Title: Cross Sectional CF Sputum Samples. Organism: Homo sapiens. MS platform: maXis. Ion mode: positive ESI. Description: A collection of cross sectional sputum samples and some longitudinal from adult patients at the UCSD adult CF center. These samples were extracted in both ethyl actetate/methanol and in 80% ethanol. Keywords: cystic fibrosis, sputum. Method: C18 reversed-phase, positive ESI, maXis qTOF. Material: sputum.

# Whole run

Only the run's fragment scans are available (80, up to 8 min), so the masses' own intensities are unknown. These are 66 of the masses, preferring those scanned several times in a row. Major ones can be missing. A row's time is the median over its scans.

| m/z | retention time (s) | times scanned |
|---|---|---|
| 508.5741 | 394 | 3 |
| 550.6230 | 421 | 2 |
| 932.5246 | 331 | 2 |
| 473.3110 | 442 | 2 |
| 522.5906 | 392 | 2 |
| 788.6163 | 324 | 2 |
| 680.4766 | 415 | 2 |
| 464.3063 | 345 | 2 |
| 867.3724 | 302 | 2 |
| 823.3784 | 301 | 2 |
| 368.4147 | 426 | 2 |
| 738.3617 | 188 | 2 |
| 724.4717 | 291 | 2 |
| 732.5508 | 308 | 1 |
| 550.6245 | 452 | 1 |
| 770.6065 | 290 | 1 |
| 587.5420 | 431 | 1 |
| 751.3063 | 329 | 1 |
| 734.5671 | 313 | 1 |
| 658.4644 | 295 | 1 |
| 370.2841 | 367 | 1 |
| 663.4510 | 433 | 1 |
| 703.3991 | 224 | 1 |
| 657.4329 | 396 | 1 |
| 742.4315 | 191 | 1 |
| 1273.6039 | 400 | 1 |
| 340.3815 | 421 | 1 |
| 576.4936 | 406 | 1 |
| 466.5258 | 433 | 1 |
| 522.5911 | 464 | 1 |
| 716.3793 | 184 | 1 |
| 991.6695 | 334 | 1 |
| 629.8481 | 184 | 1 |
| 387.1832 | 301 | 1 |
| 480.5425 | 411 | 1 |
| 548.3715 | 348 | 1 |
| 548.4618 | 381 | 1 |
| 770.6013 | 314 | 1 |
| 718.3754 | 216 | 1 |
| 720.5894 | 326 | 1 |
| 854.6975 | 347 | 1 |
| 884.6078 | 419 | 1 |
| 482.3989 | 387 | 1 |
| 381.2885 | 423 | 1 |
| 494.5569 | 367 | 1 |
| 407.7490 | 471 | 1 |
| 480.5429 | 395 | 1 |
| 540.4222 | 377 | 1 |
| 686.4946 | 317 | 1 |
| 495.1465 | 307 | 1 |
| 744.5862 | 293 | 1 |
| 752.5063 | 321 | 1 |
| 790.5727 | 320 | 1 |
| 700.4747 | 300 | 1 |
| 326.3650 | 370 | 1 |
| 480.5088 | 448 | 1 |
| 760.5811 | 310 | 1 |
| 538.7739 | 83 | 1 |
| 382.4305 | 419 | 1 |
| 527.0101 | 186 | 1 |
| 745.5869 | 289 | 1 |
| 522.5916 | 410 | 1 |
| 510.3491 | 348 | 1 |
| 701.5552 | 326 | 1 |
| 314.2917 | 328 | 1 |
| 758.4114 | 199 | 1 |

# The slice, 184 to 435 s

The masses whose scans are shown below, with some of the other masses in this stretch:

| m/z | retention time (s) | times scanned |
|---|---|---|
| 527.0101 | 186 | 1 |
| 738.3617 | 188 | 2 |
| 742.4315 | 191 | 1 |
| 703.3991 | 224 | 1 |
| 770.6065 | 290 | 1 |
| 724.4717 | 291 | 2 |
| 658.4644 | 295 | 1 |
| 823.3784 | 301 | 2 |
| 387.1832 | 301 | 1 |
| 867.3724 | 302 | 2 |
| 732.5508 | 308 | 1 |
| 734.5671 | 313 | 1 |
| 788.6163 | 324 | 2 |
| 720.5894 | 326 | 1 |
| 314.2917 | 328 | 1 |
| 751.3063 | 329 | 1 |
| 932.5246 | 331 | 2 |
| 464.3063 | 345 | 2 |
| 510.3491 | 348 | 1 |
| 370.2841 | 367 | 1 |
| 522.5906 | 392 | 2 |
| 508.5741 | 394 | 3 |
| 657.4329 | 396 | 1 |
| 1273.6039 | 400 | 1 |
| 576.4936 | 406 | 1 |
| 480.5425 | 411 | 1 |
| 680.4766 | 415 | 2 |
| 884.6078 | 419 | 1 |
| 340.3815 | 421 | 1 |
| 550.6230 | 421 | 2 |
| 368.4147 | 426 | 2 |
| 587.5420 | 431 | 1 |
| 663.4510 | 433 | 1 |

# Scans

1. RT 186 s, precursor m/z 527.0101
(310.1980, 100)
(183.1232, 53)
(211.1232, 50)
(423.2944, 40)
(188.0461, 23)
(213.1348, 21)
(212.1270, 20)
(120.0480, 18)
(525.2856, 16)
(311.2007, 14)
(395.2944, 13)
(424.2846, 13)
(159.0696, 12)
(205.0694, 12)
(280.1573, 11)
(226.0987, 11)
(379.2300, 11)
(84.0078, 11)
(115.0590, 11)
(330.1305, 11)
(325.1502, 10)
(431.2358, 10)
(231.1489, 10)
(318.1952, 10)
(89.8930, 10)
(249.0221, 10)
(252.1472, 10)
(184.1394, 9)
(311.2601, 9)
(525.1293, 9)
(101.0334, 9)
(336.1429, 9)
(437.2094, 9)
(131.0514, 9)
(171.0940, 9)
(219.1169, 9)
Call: By mass alone: 101.0334 C3H5N2O2+, 84.0078 C3H2NO2+. No confident formula. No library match.

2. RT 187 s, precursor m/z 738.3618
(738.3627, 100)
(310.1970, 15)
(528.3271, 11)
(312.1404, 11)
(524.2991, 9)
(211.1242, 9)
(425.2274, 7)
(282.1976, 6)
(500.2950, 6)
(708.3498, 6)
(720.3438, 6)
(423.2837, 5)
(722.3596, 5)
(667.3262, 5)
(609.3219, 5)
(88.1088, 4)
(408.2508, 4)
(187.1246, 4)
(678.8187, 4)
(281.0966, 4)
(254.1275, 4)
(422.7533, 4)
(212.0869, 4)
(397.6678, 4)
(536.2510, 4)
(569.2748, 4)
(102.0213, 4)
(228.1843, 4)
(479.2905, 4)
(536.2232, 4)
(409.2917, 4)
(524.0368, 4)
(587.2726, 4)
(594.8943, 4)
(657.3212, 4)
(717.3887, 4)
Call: Mass differences fit CH2O to 708.3498, C5H7NO3 to 609.3219. No confident formula. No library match.

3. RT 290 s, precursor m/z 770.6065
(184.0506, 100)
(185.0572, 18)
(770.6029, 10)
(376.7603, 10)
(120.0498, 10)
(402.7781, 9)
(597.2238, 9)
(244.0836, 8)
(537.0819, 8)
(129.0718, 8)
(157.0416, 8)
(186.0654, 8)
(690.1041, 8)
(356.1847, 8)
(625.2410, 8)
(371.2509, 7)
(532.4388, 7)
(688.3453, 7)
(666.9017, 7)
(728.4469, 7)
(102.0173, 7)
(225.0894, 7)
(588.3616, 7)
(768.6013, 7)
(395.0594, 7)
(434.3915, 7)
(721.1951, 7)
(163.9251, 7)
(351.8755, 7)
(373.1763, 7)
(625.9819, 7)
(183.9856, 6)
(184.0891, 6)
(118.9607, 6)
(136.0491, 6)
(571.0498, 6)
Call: Tentatively the lipid PC O-36:3 (C44H85NO7P, [M]+). Confidence 0.55.
Peak assignments:
  532.4388 = C33H58NO4+
  373.1763 = C18H30O6P+
  185.0572 = C5H14O5P+

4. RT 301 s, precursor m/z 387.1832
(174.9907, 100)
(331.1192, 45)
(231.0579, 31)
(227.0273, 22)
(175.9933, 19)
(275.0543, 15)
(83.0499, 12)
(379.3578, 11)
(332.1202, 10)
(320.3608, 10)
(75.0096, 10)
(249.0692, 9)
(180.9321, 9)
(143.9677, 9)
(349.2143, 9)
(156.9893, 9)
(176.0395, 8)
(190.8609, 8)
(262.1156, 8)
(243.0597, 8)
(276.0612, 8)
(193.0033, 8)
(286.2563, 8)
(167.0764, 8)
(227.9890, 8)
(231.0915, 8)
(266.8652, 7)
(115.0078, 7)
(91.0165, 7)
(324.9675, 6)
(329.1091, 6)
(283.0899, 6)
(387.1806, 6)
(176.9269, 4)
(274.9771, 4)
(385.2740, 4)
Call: Mass differences fit C4H8 to 331.1192. By mass alone: 83.0499 C5H7O+. No confident formula. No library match.

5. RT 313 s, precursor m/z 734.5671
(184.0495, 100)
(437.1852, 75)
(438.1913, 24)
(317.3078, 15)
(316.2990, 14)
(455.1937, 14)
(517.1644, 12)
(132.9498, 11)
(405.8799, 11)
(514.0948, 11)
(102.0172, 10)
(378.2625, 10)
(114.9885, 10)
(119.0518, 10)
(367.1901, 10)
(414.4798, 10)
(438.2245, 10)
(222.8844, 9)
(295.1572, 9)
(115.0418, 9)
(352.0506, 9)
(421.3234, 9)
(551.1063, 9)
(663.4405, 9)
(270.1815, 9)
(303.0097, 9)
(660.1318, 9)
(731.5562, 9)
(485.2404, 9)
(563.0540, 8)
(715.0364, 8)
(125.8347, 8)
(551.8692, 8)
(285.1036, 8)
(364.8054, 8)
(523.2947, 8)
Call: Ion formula probably C40H81NO8P+. Some main peaks are unassigned, so the spectrum may be mixed.

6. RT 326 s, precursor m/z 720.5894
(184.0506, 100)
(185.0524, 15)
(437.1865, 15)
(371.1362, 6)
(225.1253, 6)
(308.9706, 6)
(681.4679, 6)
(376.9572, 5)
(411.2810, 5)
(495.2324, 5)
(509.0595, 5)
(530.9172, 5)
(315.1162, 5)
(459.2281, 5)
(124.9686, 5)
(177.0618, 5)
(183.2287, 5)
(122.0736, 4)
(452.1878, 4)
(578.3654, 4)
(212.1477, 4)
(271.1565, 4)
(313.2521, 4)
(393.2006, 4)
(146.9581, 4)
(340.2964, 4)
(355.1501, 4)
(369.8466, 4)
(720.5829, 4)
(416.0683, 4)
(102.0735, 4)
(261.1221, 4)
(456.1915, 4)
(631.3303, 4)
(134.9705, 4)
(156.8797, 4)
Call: Ion formula probably C40H83NO7P+. Confidence 0.85. Likely class: Glycerophospholipids.
Peak assignments:
  720.5829 = C40H83NO7P+ precursor
  313.2521 = C22H33O+
  225.1253 = C9H22O4P+

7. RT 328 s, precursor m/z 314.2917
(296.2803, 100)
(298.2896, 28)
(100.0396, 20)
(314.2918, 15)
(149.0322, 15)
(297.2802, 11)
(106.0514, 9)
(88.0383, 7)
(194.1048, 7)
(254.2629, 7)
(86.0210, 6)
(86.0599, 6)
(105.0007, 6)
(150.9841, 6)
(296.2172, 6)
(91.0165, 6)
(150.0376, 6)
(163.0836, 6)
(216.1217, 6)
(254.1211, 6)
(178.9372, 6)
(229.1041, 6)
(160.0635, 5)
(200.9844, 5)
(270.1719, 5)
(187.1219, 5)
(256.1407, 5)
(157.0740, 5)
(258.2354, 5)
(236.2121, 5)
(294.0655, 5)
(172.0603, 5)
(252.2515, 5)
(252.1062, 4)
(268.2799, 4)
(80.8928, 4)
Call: Mass differences fit H2O to 296.2803. By mass alone: 100.0396 C4H6NO2+, 88.0383 C3H6NO2+, 86.0599 C4H8NO+. No confident formula. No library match.

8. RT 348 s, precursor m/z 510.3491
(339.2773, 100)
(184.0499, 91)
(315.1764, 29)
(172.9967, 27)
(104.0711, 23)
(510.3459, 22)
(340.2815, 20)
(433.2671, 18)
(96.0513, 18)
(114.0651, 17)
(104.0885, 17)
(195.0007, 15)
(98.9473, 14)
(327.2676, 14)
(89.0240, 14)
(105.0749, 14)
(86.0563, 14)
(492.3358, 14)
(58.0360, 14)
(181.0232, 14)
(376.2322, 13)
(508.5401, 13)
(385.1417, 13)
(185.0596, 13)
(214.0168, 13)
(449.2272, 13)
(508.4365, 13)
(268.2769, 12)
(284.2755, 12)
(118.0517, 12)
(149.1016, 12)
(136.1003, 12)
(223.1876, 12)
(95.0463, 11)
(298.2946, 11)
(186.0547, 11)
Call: By mass alone: 114.0651 C4H8N3O+, 104.0711 C4H10NO2+, 89.0240 C3H5O3+. No confident formula. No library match.

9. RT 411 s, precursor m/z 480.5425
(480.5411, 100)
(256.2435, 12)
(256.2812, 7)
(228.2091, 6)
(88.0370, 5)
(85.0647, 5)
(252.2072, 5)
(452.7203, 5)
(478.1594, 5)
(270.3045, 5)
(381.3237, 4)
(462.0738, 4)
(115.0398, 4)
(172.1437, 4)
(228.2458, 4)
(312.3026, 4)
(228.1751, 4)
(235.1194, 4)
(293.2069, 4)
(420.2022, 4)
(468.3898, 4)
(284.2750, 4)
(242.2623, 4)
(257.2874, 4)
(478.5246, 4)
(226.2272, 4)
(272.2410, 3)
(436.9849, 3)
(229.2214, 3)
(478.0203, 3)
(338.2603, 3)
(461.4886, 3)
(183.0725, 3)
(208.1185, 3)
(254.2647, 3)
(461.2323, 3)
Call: By mass alone: 172.1437 C8H18N3O+, 115.0398 C5H7O3+. No confident formula. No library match.

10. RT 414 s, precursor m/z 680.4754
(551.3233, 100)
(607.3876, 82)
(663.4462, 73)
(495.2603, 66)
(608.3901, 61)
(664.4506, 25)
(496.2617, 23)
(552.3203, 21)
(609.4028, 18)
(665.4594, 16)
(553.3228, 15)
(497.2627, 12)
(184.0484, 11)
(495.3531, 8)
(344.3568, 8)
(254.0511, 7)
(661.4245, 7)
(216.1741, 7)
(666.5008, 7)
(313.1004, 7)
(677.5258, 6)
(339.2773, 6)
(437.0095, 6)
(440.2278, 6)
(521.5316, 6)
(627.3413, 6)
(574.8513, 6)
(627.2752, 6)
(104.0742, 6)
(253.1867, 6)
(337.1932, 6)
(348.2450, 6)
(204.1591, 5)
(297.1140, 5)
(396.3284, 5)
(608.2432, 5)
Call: Ion formula probably C42H67NO4P+.

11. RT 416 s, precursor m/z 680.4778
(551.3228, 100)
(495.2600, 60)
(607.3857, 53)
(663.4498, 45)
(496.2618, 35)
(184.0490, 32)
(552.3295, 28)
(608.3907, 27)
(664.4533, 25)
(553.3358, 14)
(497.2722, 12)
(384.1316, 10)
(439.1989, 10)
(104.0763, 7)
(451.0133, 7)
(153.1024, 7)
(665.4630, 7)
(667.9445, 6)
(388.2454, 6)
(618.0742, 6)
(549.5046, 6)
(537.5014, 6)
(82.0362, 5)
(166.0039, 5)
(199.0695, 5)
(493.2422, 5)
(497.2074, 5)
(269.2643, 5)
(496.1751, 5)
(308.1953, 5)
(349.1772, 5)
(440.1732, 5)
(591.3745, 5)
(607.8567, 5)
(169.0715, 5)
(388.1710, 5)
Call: Ion formula probably C42H67NO4P+. This scan alone may not settle the call. Some main peaks are unassigned, so the spectrum may be mixed.

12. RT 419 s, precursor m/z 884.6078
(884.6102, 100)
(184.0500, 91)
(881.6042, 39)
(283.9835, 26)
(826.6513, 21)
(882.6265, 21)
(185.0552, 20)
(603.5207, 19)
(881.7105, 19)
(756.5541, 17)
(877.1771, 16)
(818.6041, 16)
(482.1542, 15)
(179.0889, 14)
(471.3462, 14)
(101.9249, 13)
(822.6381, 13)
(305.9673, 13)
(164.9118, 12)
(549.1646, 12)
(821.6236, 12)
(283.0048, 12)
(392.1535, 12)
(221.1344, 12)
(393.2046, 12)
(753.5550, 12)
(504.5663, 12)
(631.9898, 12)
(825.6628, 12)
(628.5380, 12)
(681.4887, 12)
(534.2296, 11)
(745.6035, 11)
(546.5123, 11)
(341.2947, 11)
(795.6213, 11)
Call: Composition C46H87NNaO13+; not identified further. This ion alone may not settle the call.

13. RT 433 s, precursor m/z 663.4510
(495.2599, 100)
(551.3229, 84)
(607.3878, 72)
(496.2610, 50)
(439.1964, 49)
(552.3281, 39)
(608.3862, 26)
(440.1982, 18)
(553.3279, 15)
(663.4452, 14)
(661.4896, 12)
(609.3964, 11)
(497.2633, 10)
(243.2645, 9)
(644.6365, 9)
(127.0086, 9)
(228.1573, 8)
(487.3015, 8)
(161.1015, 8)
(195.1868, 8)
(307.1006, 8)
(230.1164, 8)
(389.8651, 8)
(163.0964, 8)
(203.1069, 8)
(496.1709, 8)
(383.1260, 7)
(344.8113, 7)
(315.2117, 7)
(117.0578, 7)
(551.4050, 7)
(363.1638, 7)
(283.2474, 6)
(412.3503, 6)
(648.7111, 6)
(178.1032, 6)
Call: Composition C42H64O4P+; not identified further. This scan alone may not settle the call. Some main peaks are unassigned, so the spectrum may be mixed.

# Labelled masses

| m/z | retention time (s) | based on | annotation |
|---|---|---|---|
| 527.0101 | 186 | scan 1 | not assigned |
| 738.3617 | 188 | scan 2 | not assigned |
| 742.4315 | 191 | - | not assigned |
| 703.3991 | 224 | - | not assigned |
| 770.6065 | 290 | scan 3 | tentatively PC O-36:3, C44H85NO7P [M]+ |
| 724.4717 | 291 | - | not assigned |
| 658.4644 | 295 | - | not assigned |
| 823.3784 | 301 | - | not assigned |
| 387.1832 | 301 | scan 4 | not assigned |
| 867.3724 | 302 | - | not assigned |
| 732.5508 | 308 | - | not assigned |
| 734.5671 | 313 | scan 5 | tentatively C40H81NO8P+ (the spectrum may be mixed) |
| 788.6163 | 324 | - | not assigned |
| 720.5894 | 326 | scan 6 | tentatively C40H83NO7P+ |
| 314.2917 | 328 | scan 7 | not assigned |
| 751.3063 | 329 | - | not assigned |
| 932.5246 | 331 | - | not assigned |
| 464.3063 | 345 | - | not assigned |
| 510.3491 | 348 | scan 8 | not assigned |
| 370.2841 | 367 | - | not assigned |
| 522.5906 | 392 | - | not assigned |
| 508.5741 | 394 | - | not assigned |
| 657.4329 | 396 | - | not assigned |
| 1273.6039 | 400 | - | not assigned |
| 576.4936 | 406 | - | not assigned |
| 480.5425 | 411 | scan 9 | not assigned |
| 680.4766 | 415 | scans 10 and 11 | tentatively C42H67NO4P+ |
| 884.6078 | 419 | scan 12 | probably C46H87NNaO13+ |
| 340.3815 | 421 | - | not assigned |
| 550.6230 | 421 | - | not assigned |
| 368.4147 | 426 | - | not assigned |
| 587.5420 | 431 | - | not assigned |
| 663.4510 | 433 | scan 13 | probably C42H64O4P+ (the spectrum may be mixed) |